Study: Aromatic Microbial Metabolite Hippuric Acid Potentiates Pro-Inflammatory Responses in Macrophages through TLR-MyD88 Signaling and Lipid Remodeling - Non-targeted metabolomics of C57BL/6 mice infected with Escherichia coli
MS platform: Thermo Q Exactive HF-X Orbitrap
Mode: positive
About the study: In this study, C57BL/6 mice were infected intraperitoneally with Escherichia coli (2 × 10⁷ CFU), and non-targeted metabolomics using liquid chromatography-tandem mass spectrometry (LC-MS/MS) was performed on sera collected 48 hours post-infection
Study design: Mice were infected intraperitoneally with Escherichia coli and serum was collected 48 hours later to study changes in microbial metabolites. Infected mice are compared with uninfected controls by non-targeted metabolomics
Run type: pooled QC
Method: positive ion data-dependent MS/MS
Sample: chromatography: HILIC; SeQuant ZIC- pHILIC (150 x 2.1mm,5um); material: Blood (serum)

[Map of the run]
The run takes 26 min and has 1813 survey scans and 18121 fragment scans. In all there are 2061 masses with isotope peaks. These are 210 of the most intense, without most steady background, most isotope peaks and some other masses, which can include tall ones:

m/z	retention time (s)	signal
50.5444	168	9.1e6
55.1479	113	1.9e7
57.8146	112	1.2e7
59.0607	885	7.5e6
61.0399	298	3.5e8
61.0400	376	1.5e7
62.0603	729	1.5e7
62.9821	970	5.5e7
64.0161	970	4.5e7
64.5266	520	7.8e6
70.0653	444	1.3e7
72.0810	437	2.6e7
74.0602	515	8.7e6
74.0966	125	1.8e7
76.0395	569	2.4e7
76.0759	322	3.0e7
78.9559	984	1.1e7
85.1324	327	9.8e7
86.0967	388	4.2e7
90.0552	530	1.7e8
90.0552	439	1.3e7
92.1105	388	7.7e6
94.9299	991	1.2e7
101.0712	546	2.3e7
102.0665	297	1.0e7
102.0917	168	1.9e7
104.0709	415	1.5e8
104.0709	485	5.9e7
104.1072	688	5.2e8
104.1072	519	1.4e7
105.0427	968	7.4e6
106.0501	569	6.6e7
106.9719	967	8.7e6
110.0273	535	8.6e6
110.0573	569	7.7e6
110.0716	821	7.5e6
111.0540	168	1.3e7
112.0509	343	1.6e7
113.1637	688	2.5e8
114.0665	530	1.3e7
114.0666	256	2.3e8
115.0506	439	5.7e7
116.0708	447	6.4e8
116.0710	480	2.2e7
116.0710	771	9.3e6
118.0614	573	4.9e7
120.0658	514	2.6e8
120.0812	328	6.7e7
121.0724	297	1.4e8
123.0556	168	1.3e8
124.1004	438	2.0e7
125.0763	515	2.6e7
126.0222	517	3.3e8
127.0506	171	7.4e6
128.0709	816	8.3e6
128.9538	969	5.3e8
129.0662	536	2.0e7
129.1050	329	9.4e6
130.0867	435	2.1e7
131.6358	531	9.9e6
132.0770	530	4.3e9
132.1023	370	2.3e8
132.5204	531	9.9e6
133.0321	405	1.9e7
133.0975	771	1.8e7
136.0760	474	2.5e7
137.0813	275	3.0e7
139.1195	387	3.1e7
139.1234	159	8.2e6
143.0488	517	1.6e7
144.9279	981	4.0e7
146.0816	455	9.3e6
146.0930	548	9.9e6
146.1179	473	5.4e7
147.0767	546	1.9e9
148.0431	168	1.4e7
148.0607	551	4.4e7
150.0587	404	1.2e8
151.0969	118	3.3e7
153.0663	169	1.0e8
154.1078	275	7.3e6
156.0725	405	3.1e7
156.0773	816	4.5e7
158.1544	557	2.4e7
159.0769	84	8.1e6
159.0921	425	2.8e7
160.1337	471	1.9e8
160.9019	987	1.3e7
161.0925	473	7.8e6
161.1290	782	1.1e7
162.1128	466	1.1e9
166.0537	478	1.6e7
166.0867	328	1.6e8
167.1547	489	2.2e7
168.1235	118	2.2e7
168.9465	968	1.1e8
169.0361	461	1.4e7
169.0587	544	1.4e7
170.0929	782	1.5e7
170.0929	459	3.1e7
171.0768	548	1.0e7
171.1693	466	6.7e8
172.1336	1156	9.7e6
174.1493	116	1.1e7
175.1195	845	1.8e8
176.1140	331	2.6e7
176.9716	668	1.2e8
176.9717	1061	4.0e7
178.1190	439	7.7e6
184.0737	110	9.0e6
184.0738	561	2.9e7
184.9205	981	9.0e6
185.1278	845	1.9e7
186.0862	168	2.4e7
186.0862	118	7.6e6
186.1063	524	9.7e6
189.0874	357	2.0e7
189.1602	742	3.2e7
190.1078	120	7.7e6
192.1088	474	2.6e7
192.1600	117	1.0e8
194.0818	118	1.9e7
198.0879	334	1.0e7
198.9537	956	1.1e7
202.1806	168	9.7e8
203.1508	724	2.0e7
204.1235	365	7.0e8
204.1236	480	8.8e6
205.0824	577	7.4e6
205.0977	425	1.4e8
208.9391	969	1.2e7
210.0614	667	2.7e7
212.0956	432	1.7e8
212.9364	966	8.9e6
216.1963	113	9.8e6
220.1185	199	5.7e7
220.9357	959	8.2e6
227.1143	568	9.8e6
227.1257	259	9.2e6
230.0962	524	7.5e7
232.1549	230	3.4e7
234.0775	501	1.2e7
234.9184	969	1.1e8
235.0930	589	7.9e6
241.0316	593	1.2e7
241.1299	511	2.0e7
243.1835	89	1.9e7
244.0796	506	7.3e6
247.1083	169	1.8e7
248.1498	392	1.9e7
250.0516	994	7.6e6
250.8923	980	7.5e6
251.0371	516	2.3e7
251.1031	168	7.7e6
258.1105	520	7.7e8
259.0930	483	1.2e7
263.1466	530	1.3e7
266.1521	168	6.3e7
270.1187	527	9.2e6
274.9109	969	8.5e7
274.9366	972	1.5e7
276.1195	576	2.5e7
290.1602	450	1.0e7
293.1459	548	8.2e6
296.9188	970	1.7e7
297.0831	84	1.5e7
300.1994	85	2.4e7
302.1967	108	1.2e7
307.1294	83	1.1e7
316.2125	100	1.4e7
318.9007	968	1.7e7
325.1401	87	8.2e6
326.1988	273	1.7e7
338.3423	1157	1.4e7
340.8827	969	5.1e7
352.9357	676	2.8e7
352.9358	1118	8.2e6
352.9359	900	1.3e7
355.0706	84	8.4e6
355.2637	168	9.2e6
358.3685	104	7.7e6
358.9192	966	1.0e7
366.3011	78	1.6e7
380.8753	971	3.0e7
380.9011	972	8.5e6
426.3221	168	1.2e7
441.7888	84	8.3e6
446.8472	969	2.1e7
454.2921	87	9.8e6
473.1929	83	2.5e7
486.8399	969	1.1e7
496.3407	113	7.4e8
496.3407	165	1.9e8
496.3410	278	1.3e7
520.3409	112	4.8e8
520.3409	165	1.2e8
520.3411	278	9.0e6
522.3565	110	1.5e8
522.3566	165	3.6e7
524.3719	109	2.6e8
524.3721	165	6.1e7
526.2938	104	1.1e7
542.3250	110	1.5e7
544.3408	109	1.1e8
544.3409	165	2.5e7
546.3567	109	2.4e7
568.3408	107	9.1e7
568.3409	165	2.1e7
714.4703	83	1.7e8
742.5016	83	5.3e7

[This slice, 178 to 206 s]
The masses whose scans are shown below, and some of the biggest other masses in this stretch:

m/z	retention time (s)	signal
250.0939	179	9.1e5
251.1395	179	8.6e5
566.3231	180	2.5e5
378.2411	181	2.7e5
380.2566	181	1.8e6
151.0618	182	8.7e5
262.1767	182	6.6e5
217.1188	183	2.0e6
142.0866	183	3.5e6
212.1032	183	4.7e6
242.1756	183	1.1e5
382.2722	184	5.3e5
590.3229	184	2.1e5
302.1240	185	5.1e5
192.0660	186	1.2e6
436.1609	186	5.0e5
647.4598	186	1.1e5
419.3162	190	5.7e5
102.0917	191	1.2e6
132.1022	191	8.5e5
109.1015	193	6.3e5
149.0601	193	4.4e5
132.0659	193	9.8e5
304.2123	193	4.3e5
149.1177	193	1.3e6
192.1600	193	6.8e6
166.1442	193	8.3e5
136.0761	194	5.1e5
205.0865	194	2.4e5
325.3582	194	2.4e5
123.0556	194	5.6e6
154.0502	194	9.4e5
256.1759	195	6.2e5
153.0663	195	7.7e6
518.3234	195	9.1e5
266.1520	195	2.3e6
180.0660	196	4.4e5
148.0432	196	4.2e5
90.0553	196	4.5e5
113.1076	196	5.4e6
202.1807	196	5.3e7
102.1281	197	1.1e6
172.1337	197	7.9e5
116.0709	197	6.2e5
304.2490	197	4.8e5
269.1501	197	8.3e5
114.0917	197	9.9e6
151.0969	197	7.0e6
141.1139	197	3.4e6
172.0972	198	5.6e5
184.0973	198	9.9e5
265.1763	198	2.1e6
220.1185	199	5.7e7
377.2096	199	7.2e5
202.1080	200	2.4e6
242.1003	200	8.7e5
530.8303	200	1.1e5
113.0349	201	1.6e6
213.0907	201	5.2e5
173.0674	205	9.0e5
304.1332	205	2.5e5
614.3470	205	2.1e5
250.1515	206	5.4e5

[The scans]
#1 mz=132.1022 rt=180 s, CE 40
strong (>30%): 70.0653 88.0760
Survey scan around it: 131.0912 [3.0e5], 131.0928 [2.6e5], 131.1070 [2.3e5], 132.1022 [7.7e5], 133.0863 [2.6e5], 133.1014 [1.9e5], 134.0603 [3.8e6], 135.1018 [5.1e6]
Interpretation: C6H14NO2+; most likely C6H13NO2 as [M+H]+. No structure assigned. This scan alone may not settle the call. Estimated probability 0.73.
Fragment ions: 88.0760 C4H10NO+ (loss of C2H4O) | 70.0653 C4H8N+ (loss of C2H6O2)
Candidates for C6H13NO2 [M+H]+, with the chance of each: 4-(2-Hydroxyethyl)morpholine, OCCN1CCOCC1 (0.32) | none of these (0.68)

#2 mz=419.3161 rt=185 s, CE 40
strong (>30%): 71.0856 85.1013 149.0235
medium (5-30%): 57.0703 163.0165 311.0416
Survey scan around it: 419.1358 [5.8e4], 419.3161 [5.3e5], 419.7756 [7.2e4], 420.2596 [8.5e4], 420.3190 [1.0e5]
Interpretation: The ion is C26H43O4+. Estimated probability 1.00.
Fragment ions: 149.0235 C8H5O3+ | 85.1013 C6H13+ | 71.0856 C5H11+ | 57.0703 C4H9+

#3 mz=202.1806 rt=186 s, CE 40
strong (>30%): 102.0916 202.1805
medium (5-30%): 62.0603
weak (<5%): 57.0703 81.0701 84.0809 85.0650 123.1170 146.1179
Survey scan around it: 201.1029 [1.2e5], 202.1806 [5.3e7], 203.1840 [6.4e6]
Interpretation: Putatively 4-Hydroxy-1-(2-hydroxyethyl)-2,2,6,6-tetramethylpiperidine (C11H23NO2, [M+H]+): CC1(C)CC(O)CC(C)(C)N1CCO.
Fragment ions: 202.1805 C11H24NO2+ (precursor) | 146.1179 C7H16NO2+ (loss of C4H8) | 123.1170 C9H15+ | 102.0916 C5H12NO+ (loss of C6H12O) | 85.0650 C5H9O+ (loss of C6H15NO) | 84.0809 C5H10N+ tetrahydropyridinium (piperidine type) | 81.0701 C6H9+ | 62.0603 C2H8NO+ (loss of C9H16O)

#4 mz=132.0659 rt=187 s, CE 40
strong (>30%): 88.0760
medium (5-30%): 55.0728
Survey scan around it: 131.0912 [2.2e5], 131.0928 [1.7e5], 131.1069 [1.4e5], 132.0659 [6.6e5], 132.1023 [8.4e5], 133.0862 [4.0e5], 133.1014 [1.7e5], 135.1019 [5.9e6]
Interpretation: C5H10NO3+; most likely C5H9NO3 as [M+H]+. No structure assigned. This scan alone may not settle the call. Estimated probability 0.87. The spectrum may be mixed.
Fragment ions: 88.0760 C4H10NO+ (loss of CO2)

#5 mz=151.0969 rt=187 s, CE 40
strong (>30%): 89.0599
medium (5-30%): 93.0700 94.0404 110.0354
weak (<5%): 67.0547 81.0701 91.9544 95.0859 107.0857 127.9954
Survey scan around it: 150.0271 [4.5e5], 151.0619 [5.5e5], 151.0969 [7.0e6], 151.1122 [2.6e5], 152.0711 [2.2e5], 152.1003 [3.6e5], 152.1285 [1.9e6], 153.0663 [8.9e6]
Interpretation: C6H15O4+; most likely C6H14O4 as [M+H]+. No structure assigned. This scan alone may not settle the call. Estimated probability 0.73.
Fragment ions: 89.0599 C4H9O2+ (loss of C2H6O2)
Candidates for C6H14O4 [M+H]+, with the chance of each: Triethylene glycol, OCCOCCOCCO (0.37) | none of these (0.63)

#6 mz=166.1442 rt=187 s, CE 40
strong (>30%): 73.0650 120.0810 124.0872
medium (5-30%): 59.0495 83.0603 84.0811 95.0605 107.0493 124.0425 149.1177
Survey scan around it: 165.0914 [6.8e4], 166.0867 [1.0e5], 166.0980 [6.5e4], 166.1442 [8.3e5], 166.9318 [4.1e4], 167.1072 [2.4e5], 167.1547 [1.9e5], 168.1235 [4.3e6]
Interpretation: The ion is C7H20NO3+. Estimated probability 0.99. Class: Organooxygen compounds.
Fragment ions: 149.1177 C7H17O3+ (loss of NH3) | 73.0650 C4H9O+ | 59.0495 C3H7O+

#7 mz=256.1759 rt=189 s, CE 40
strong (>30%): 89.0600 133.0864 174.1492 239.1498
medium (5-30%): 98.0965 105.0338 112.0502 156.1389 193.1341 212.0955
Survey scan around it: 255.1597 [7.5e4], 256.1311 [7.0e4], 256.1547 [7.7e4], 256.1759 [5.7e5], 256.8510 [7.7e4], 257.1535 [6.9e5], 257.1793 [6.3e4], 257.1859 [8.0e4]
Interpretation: The ion is C10H26NO6+. Estimated probability 1.00.
Fragment ions: 239.1498 C10H23O6+ (loss of NH3) | 174.1492 C9H20NO2+ | 156.1389 C9H18NO+ | 133.0864 C6H13O3+ | 105.0338 C7H5O+ | 89.0600 C4H9O2+

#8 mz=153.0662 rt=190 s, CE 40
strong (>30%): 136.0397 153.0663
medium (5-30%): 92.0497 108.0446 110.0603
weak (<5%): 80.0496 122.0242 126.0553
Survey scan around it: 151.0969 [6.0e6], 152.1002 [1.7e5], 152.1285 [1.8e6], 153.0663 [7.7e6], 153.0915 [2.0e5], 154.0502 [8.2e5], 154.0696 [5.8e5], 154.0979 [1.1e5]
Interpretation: N1-Methyl-2-pyridone-5-carboxamide, Cn1cc(C(N)=O)ccc1=O; C7H8N2O2, [M+H]+. No standard was run. Estimated probability 0.94. Class: Pyridines and derivatives.
Fragment ions: 153.0663 C7H9N2O2+ (precursor) | 136.0397 C7H6NO2+ (loss of NH3) | 126.0553 C6H8NO2+ (loss of HCN) | 110.0603 C6H8NO+ (loss of HNCO) | 108.0446 C6H6NO+ (loss of CH3NO) | 92.0497 C6H6N+ (loss of CH3NO2)
Candidates for C7H8N2O2 [M+H]+, with the chance of each: N1-Methyl-2-pyridone-5-carboxamide, Cn1cc(C(N)=O)ccc1=O (0.94) | none of these (0.06)

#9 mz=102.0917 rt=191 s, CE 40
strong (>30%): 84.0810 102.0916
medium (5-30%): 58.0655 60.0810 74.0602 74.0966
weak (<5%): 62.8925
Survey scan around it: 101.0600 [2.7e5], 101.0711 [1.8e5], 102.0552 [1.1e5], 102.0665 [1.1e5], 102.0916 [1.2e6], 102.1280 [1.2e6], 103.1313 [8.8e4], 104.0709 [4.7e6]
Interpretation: The ion is C5H12NO+. Estimated probability 1.00.
Fragment ions: 102.0916 C5H12NO+ (precursor) | 84.0810 C5H10N+ (loss of H2O) | 74.0966 C4H12N+ (loss of CO) | 74.0602 C3H8NO+ (loss of C2H4) | 60.0810 C3H10N+ (loss of C2H2O) | 58.0655 C3H8N+ (loss of C2H4O)

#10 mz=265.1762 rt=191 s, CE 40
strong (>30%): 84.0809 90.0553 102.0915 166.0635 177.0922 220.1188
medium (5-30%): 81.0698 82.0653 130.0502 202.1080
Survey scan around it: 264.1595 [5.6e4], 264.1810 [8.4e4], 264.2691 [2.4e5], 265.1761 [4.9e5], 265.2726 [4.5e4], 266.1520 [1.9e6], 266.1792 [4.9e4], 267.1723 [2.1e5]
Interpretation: C11H25N2O5+; most likely C11H21NO5 as [M+NH4]+. No structure assigned. Estimated probability 0.76.
Fragment ions: 220.1188 C9H18NO5+ (loss of C2H7N) | 202.1080 C9H16NO4+ | 130.0502 C5H8NO3+ | 102.0915 C5H12NO+ (loss of C6H13NO4) | 90.0553 C3H8NO2+ (loss of C8H17NO3) | 84.0809 C5H10N+ (loss of C6H15NO5) | 82.0653 C5H8N+ | 81.0698 C6H9+

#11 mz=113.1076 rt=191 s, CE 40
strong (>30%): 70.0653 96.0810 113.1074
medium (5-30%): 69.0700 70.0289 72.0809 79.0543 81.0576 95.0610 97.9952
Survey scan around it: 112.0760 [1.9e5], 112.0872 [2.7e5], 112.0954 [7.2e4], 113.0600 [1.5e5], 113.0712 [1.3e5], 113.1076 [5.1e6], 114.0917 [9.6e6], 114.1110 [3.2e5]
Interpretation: The ion is C6H13N2+. Estimated probability 1.00.
Fragment ions: 113.1074 C6H13N2+ (precursor) | 96.0810 C6H10N+ (loss of NH3) | 72.0809 C4H10N+ (loss of C2H3N) | 70.0653 C4H8N+ (loss of C2H5N) | 69.0700 C5H9+ (loss of CH4N2)

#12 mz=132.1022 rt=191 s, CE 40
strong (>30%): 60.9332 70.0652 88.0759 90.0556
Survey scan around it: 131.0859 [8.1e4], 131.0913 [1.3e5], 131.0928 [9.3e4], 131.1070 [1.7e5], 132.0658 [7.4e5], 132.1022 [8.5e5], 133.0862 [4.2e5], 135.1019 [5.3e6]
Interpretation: The ion is C6H14NO2+. Possibly formed in the source. Estimated probability 1.00.
Fragment ions: 90.0556 C3H8NO2+ (loss of C3H6) | 88.0759 C4H10NO+ (loss of C2H4O) | 70.0652 C4H8N+ (loss of C2H6O2)

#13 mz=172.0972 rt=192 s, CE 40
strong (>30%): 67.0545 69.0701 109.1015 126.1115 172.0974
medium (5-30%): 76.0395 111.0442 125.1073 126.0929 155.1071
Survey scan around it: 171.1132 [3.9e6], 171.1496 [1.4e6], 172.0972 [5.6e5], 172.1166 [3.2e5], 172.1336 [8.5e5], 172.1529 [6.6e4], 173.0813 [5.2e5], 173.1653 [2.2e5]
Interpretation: The ion is C8H14NO3+. The spectrum may be mixed.

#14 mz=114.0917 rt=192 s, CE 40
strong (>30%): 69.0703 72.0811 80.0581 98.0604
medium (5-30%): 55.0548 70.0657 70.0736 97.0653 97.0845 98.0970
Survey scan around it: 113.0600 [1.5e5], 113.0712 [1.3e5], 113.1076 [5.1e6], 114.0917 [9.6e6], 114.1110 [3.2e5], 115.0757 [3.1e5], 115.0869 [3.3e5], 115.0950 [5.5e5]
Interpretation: The ion is C6H12NO+. Estimated probability 1.00.
Fragment ions: 98.0604 C5H8NO+ (loss of CH4) | 97.0653 C6H9O+ (loss of NH3) | 72.0811 C4H10N+ (loss of C2H2O) | 70.0657 C4H8N+ (loss of C2H4O) | 69.0703 C5H9+ (loss of CH3NO) | 55.0548 C4H7+ (loss of C2H5NO)

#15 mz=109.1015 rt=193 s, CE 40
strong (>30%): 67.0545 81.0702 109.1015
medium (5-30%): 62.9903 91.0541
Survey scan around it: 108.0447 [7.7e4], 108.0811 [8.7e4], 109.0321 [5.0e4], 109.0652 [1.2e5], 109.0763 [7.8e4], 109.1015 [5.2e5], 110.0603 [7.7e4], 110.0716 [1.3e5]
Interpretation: The ion is C8H13+. Estimated probability 0.99.
Fragment ions: 109.1015 C8H13+ (precursor) | 81.0702 C6H9+ (loss of C2H4) | 67.0545 C5H7+ (loss of C3H6)

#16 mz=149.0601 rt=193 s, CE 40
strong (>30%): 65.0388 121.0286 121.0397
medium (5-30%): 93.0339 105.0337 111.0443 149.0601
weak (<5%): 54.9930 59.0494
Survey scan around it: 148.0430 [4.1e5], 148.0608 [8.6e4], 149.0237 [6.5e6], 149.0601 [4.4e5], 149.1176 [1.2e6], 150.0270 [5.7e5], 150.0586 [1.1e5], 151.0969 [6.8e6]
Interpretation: The ion is C9H9O2+. Estimated probability 1.00.
Fragment ions: 149.0601 C9H9O2+ (precursor) | 121.0286 C7H5O2+ (loss of C2H4) | 111.0443 C6H7O2+ (loss of C3H2) | 105.0337 C7H5O+ (loss of C2H4O) | 93.0339 C6H5O+ (loss of C3H4O) | 65.0388 C5H5+ (loss of C4H4O2)
Candidates for C9H10O3 [M+H-H2O]+, with the chance of each: Ethyl salicylate, CCOC(=O)c1ccccc1O (0.20) | 2-Ethoxybenzoic acid, CCOc1ccccc1C(=O)O (0.03) | none of these (0.77)

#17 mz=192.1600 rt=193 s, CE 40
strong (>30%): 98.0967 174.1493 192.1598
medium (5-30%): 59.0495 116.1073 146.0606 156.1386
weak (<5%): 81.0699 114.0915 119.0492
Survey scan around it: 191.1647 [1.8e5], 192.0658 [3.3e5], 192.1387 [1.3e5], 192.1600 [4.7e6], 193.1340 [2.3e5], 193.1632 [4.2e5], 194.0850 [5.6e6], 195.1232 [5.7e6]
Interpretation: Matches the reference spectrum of Triisopropanolamine. Formula C9H21NO3, ion [M+H]+, structure CC(O)CN(CC(C)O)CC(C)O.
Fragment ions: 192.1598 C9H22NO3+ (precursor) | 174.1493 C9H20NO2+ (loss of H2O) | 156.1386 C9H18NO+ (loss of 2 H2O) | 116.1073 C6H14NO+ (loss of C3H8O2) | 114.0915 C6H12NO+ | 98.0967 C6H12N+ | 81.0699 C6H9+ | 59.0495 C3H7O+ (loss of C6H15NO2)

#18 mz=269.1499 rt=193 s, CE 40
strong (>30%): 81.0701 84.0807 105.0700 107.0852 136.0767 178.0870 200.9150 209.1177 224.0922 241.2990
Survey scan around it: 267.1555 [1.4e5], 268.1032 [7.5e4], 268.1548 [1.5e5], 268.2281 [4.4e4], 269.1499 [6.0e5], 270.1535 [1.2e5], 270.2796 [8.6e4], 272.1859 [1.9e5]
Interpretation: Tentative composition C13H21N2O4+. Estimated probability 0.76.
Fragment ions: 224.0922 C11H14NO4+ (loss of C2H7N) | 209.1177 C12H17O3+ (loss of CH4N2O) | 178.0870 C10H12NO2+ (loss of C3H9NO2) | 136.0767 C8H10NO+ (loss of C5H11NO3) | 107.0852 C8H11+ (loss of C5H10N2O4) | 105.0700 C8H9+ (loss of C5H12N2O4) | 84.0807 C5H10N+ (loss of C8H11NO4) | 81.0701 C6H9+ (loss of C7H12N2O4)

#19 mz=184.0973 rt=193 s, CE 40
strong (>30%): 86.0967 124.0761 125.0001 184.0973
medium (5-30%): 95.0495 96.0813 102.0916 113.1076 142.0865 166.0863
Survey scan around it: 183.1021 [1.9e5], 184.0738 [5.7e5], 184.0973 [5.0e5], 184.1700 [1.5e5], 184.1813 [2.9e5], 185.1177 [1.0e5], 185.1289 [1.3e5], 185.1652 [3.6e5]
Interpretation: The ion is C9H14NO3+. Estimated probability 0.99.
Fragment ions: 184.0973 C9H14NO3+ (precursor) | 166.0863 C9H12NO2+ (loss of H2O) | 142.0865 C7H12NO2+ (loss of C2H2O) | 124.0761 C7H10NO+ (loss of C2H4O2) | 102.0916 C5H12NO+ (loss of C4H2O2) | 96.0813 C6H10N+ (loss of C3H4O3) | 95.0495 C6H7O+ (loss of C3H7NO2) | 86.0967 C5H12N+ (loss of C4H2O3)

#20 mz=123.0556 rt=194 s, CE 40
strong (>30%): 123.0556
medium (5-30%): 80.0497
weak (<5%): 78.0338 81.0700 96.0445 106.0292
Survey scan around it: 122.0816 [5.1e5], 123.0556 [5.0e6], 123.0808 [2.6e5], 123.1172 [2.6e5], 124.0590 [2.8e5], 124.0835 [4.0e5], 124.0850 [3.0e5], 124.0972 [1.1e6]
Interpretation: The ion is C6H7N2O+. Estimated probability 1.00.
Fragment ions: 123.0556 C6H7N2O+ (precursor) | 106.0292 C6H4NO+ (loss of NH3) | 96.0445 C5H6NO+ (loss of HCN) | 80.0497 C5H6N+ (loss of HNCO) | 78.0338 C5H4N+ (loss of CH3NO)

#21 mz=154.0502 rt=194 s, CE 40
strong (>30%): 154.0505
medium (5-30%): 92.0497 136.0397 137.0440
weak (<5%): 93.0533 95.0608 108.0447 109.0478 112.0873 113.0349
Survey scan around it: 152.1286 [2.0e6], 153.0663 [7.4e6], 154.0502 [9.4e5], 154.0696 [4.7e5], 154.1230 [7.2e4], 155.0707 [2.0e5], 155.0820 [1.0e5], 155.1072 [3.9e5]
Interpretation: C7H8NO3+; most likely C7H7NO3 as [M+H]+. No structure assigned. Estimated probability 0.96.
Fragment ions: 154.0505 C7H8NO3+ (precursor) | 136.0397 C7H6NO2+ (loss of H2O) | 108.0447 C6H6NO+ (loss of CH2O2) | 92.0497 C6H6N+ (loss of CH2O3)
Candidates for C7H7NO3 [M+H]+, with the chance of each: 5-Aminosalicylic acid, Nc1ccc(O)c(C(=O)O)c1 (0.17) | none of these (0.83)

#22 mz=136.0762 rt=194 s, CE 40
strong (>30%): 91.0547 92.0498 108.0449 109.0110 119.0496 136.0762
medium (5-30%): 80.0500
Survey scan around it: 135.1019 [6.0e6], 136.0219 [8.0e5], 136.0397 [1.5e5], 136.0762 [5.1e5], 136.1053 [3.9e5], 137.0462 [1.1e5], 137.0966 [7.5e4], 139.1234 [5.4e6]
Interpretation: Elutes with scan 18, which has this ion among its fragments, so it may be a piece formed before the scan. Going by this scan only: The ion is C8H10NO+. Estimated probability 0.98.
Fragment ions: 136.0762 C8H10NO+ (precursor) | 119.0496 C8H7O+ (loss of NH3) | 108.0449 C6H6NO+ (loss of C2H4) | 92.0498 C6H6N+ (loss of C2H4O) | 91.0547 C7H7+ (loss of CH3NO) | 80.0500 C5H6N+ (loss of C3H4O)

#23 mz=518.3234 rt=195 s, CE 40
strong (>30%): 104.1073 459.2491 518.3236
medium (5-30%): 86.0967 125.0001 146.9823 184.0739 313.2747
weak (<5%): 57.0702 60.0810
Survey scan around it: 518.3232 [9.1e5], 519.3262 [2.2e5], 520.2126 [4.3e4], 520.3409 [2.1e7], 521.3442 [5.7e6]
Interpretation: C24H50NO7P, seen as [M+Na]+: LPC 16:0.
Fragment ions: 518.3236 C24H50NNaO7P+ (precursor) | 459.2491 C21H41NaO7P+ (loss of C3H9N) | 313.2747 C19H37O3+ | 146.9823 C2H5NaO4P+ | 104.1073 C5H14NO+ | 86.0967 C5H12N+

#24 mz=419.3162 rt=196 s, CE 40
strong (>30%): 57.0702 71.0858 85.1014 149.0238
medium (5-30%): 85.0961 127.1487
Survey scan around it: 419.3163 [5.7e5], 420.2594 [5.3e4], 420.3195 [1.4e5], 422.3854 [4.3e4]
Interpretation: The ion is C26H43O4+. Estimated probability 1.00.
Fragment ions: 149.0238 C8H5O3+ | 127.1487 C9H19+ | 85.1014 C6H13+ | 71.0858 C5H11+ | 57.0702 C4H9+

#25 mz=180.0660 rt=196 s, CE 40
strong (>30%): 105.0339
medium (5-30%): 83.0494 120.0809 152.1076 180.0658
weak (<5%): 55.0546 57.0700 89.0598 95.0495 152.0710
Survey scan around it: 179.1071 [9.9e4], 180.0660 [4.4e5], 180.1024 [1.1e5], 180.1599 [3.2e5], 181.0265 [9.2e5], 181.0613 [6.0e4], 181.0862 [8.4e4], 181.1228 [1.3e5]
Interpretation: The ion is C9H10NO3+. Estimated probability 1.00.
Fragment ions: 180.0658 C9H10NO3+ (precursor) | 152.0710 C8H10NO2+ (loss of CO) | 105.0339 C7H5O+ (loss of C2H5NO2) | 95.0495 C6H7O+ (loss of C3H3NO2) | 83.0494 C5H7O+ (loss of C4H3NO2)

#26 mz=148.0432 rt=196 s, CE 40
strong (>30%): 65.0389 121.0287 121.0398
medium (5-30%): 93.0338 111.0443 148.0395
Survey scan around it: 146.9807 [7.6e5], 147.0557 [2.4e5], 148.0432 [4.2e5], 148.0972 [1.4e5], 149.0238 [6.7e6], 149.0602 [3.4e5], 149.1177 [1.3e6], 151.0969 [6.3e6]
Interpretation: Not annotated.

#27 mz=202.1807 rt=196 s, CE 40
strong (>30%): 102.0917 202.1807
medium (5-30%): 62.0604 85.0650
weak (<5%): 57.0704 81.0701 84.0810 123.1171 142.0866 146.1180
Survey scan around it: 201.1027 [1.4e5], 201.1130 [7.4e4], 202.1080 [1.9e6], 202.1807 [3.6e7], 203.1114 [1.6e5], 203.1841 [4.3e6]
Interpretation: Level 2: 4-Hydroxy-1-(2-hydroxyethyl)-2,2,6,6-tetramethylpiperidine | C11H23NO2 | [M+H]+ | CC1(C)CC(O)CC(C)(C)N1CCO.
Fragment ions: 202.1807 C11H24NO2+ (precursor) | 146.1180 C7H16NO2+ (loss of C4H8) | 123.1171 C9H15+ | 102.0917 C5H12NO+ (loss of C6H12O) | 85.0650 C5H9O+ (loss of C6H15NO) | 84.0810 C5H10N+ tetrahydropyridinium (piperidine type) | 81.0701 C6H9+ | 62.0604 C2H8NO+ (loss of C9H16O) | 57.0704 C4H9+ (loss of C7H15NO2)

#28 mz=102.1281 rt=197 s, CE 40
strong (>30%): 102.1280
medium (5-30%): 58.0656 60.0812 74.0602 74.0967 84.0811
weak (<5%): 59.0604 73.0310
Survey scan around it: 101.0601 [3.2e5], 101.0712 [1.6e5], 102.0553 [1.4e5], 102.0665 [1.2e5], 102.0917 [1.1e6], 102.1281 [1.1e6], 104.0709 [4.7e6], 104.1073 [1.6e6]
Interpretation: C6H16N+; most likely C6H15N as [M+H]+. No structure assigned. This scan alone may not settle the call. Estimated probability 0.81. The spectrum may be mixed.
Fragment ions: 102.1280 C6H16N+ (precursor) | 74.0967 C4H12N+ (loss of C2H4) | 60.0812 C3H10N+ (loss of C3H6) | 58.0656 C3H8N+ (loss of C3H8)
Candidates for C6H15N [M+H]+, with the chance of each: Triethylamine, CCN(CC)CC (0.31) | Dipropylamine, CCCNCCC (0.13) | N-ethyl-N-methylpropan-1-amine, CCCN(C)CC (0.06) | none of these (0.50)

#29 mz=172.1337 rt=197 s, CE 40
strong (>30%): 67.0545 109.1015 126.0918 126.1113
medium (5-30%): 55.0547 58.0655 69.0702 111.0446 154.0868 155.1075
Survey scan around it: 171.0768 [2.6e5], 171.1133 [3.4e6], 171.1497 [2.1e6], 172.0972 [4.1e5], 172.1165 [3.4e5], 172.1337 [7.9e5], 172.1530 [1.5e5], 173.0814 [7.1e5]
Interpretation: C9H18NO2+; most likely C9H17NO2 as [M+H]+. No structure assigned. This scan alone may not settle the call. Estimated probability 0.78. The spectrum may be mixed.
Fragment ions: 155.1075 C9H15O2+ (loss of NH3) | 126.0918 C7H12NO+ (loss of C2H6O) | 109.1015 C8H13+ (loss of CH5NO2) | 69.0702 C5H9+ (loss of C4H9NO2) | 67.0545 C5H7+ (loss of C4H11NO2) | 58.0655 C3H8N+ (loss of C6H10O2) | 55.0547 C4H7+ (loss of C5H11NO2)
Candidates for C9H17NO2 [M+H]+, with the chance of each: CCC=CCCCNCC(=O)O (0.18) | none of these (0.82)

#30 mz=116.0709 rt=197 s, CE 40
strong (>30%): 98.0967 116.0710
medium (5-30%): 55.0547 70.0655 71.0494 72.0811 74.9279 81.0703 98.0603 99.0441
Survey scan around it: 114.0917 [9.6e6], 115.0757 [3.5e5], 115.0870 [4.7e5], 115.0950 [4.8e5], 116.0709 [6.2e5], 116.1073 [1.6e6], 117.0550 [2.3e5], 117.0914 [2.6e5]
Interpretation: C5H10NO2+; most likely C5H9NO2 as [M+H]+. No structure assigned. The spectrum may be mixed.

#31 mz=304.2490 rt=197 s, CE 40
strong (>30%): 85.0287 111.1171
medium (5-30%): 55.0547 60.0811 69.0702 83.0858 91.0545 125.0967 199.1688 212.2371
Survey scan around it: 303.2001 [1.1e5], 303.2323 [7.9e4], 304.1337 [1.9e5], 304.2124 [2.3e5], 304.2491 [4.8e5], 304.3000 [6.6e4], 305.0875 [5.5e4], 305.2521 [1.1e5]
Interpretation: The ion is C16H34NO4+. Estimated probability 0.98. Class: Carboxylic acids and derivatives. This scan alone may not settle the call.
Fragment ions: 212.2371 C14H30N+ (loss of C2H4O4) | 199.1688 C12H23O2+ (loss of C4H11NO2) | 125.0967 C8H13O+ | 111.1171 C8H15+ (loss of C8H19NO4) | 91.0545 C7H7+ | 85.0287 C4H5O2+ | 83.0858 C6H11+ | 69.0702 C5H9+ | 55.0547 C4H7+

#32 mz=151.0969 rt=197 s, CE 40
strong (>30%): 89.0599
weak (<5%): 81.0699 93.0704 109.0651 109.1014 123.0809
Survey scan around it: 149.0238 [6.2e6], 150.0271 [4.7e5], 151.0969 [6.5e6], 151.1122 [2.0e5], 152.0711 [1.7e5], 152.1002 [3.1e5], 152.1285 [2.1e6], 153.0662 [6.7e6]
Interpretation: Tentatively Triethylene glycol, OCCOCCOCCO or a related isomer (C6H14O4, [M+H]+). Estimated probability 0.52.
Fragment ions: 89.0599 C4H9O2+ (loss of C2H6O2)
Candidates for C6H14O4 [M+H]+, with the chance of each: Triethylene glycol, OCCOCCOCCO (0.46) | none of these (0.54)

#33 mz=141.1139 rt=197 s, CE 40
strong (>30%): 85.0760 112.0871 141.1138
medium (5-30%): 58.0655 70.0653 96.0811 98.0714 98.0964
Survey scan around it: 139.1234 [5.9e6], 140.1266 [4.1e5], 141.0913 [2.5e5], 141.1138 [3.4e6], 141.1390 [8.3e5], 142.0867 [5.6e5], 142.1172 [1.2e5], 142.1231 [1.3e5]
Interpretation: C6H13N4+; most likely C6H12N4 as [M+H]+. No structure assigned. Estimated probability 0.98.
Fragment ions: 141.1138 C6H13N4+ (precursor) | 112.0871 C5H10N3+ (loss of CH3N) | 98.0714 C4H8N3+ (loss of C2H5N) | 85.0760 C4H9N2+ (loss of C2H4N2) | 70.0653 C4H8N+ (loss of C2H5N3) | 58.0655 C3H8N+ (loss of C3H5N3)

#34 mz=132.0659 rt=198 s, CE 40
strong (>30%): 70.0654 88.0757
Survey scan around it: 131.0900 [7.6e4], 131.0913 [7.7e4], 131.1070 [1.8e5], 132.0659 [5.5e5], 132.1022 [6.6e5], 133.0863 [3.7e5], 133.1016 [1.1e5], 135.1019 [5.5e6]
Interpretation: C5H10NO3+; most likely C5H9NO3 as [M+H]+. No structure assigned. Estimated probability 0.93.
Fragment ions: 88.0757 C4H10NO+ (loss of CO2) | 70.0654 C4H8N+ (loss of CH2O3)

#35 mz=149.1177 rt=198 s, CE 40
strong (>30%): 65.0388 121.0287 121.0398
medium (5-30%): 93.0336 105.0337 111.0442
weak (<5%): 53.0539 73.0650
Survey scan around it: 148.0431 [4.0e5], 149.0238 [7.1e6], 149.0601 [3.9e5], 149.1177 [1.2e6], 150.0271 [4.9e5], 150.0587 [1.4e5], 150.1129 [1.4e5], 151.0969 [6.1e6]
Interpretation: Tentative composition C7H17O3+. The spectrum may be mixed.

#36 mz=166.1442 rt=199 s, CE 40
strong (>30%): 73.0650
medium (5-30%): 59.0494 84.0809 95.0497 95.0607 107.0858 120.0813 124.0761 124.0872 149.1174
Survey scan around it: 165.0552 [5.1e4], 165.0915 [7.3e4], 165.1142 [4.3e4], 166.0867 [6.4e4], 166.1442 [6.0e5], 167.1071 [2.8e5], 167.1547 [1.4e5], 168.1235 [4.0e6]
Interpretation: The ion is C7H20NO3+. Estimated probability 0.98.
Fragment ions: 149.1174 C7H17O3+ (loss of NH3) | 73.0650 C4H9O+ | 59.0494 C3H7O+

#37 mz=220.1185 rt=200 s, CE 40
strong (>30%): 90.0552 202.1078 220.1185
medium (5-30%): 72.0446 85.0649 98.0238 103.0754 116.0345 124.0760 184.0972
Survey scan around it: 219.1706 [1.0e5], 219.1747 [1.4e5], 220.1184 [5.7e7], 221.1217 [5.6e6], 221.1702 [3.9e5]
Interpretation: [M+H]+, C9H17NO5, CC(C)(CO)C(O)C(=O)NCCC(=O)O, pantothenic acid [level 2].
Fragment ions: 220.1185 C9H18NO5+ (precursor) | 202.1078 C9H16NO4+ (loss of H2O) | 184.0972 C9H14NO3+ (loss of 2 H2O) | 124.0760 C7H10NO+ | 116.0345 C4H6NO3+ (piece *C(=O)NCCC(=O)O) | 103.0754 C5H11O2+ (piece *C(O)C(C)(C)CO) | 98.0238 C4H4NO2+ | 90.0552 C3H8NO2+ (loss of C6H10O3) | 85.0649 C5H9O+ (loss of C4H9NO4) | 72.0446 C3H6NO+ (loss of C6H12O4)

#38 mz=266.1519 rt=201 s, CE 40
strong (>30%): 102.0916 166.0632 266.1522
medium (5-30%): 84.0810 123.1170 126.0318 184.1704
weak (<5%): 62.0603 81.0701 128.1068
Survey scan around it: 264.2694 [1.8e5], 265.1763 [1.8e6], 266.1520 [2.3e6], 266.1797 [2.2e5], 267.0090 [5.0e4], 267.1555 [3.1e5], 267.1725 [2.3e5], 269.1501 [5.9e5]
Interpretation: By mass alone: 123.1170 C9H15+, 102.0916 C5H12NO+, 84.0810 C5H10N+, 81.0701 C6H9+, 62.0603 C2H8NO+. Possible markers: 84.0810 (lysine or pipecolate immonium). Candidate ion formulas, none certain: C11H25NO4P+, score 0.11.

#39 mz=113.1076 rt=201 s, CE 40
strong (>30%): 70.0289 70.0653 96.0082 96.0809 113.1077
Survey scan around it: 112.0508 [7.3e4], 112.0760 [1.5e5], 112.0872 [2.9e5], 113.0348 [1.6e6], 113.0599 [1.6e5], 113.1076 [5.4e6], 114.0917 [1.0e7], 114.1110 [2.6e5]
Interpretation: C6H13N2+; most likely C6H12N2 as [M+H]+. No structure assigned. Estimated probability 0.90.
Fragment ions: 113.1077 C6H13N2+ (precursor) | 96.0809 C6H10N+ (loss of NH3) | 70.0653 C4H8N+ (loss of C2H5N)

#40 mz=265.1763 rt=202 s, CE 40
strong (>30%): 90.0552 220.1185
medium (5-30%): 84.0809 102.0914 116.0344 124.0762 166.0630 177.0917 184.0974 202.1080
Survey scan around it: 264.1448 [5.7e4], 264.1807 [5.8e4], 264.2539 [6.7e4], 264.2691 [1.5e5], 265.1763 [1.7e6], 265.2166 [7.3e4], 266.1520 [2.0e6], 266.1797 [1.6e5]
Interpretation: C11H25N2O5+; most likely C11H21NO5 as [M+NH4]+. No structure assigned. Estimated probability 0.77.
Fragment ions: 220.1185 C9H18NO5+ (loss of C2H7N) | 202.1080 C9H16NO4+ | 184.0974 C9H14NO3+ | 124.0762 C7H10NO+ | 116.0344 C4H6NO3+ | 102.0914 C5H12NO+ (loss of C6H13NO4) | 90.0552 C3H8NO2+ (loss of C8H17NO3) | 84.0809 C5H10N+ (loss of C6H15NO5)

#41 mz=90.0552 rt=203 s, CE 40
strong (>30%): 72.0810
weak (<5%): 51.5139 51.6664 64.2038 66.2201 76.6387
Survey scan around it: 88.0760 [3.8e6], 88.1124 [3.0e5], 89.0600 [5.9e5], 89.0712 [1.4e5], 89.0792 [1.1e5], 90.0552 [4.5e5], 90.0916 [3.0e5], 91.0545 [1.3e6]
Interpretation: Tentative composition C3H8NO2+. Possibly formed in the source. Some main peaks are unassigned, so the spectrum may be mixed.

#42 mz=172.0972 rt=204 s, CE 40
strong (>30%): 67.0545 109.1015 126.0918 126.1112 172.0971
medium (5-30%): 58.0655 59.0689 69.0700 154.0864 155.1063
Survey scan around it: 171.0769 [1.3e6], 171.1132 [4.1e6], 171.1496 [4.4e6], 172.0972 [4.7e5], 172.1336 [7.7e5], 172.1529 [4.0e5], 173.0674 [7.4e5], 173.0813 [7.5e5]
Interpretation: The ion is C8H14NO3+. The spectrum may be mixed.

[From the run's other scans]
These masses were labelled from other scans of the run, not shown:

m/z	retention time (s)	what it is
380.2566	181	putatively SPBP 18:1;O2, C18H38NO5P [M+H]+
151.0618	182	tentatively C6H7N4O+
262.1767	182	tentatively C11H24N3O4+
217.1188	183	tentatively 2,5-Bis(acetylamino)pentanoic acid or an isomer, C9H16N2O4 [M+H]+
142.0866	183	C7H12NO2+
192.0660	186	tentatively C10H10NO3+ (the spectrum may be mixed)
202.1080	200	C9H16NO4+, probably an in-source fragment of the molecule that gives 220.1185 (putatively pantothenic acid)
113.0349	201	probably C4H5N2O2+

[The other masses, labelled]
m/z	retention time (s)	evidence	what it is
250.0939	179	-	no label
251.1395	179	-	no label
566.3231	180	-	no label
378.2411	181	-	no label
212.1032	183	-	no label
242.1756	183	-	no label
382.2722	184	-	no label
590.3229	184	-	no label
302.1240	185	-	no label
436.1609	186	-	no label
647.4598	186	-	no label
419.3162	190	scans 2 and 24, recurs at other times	C26H43O4+ (perhaps background, or a peak's tail)
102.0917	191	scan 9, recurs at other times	C5H12NO+ (perhaps background, or a peak's tail)
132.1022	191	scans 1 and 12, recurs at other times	probably C6H13NO2 [M+H]+ (perhaps background, or a peak's tail)
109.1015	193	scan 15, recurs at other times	C8H13+ (perhaps background, or a peak's tail)
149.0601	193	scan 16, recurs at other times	C9H9O2+ (perhaps background, or a peak's tail)
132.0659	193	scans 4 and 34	probably C5H9NO3 [M+H]+ (the spectrum may be mixed)
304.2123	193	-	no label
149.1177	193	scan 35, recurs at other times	tentatively C7H17O3+ (the spectrum may be mixed) (perhaps background, or a peak's tail)
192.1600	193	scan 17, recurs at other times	putatively Triisopropanolamine, C9H21NO3 [M+H]+, usually a lab contaminant (perhaps background, or a peak's tail)
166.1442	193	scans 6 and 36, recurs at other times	C7H20NO3+ (perhaps background, or a peak's tail)
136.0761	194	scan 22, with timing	C8H10NO+, probably an in-source fragment of the molecule that gives 269.1501 (tentatively C13H21N2O4+)
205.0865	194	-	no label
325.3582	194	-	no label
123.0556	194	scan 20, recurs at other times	C6H7N2O+ (perhaps background, or a peak's tail)
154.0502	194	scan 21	probably C7H7NO3 [M+H]+
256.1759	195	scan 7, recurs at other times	C10H26NO6+ (perhaps background, or a peak's tail)
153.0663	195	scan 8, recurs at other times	N1-Methyl-2-pyridone-5-carboxamide, C7H8N2O2 [M+H]+ (perhaps background, or a peak's tail)
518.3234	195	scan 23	putatively LPC 16:0, C24H50NO7P [M+Na]+
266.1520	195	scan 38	no label
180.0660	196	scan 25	C9H10NO3+
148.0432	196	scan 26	no label
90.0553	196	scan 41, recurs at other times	tentatively C3H8NO2+ (the spectrum may be mixed) (perhaps background, or a peak's tail)
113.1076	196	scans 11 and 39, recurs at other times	probably C6H12N2 [M+H]+ (perhaps background, or a peak's tail)
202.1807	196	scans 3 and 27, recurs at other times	putatively 4-Hydroxy-1-(2-hydroxyethyl)-2,2,6,6-tetramethylpiperidine, C11H23NO2 [M+H]+, usually a lab contaminant (perhaps background, or a peak's tail)
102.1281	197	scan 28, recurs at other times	probably C6H15N [M+H]+ (the spectrum may be mixed) (perhaps background, or a peak's tail)
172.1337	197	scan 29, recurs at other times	probably C9H17NO2 [M+H]+ (the spectrum may be mixed) (perhaps background, or a peak's tail)
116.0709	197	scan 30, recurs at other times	probably C5H9NO2 [M+H]+ (the spectrum may be mixed) (perhaps background, or a peak's tail)
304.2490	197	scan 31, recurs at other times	probably C16H34NO4+ (perhaps background, or a peak's tail)
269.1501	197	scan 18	tentatively C13H21N2O4+
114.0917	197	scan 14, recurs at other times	C6H12NO+ (perhaps background, or a peak's tail)
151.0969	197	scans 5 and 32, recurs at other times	tentatively Triethylene glycol or an isomer, C6H14O4 [M+H]+, usually a lab contaminant (perhaps background, or a peak's tail)
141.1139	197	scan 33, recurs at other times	probably C6H12N4 [M+H]+ (perhaps background, or a peak's tail)
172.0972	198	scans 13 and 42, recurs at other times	probably C8H14NO3+ (the spectrum may be mixed) (perhaps background, or a peak's tail)
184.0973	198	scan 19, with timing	probably [M+H-2H2O]+ of the molecule that gives 220.1185 (putatively pantothenic acid)
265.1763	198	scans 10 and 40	probably C11H21NO5 [M+NH4]+
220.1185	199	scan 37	putatively pantothenic acid, C9H17NO5 [M+H]+
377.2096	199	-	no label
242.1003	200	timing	probably [M+Na]+ of the molecule that gives 220.1185 (putatively pantothenic acid)
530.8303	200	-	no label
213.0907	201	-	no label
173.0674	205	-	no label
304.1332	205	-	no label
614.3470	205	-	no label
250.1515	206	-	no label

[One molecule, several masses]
- At 199 s, 4 masses probably come from one molecule, putatively pantothenic acid (C9H17NO5): 220.1185 [M+H]+, 242.1003 [M+Na]+, 184.0973 [M+H-2H2O]+ and 202.1080 fragment.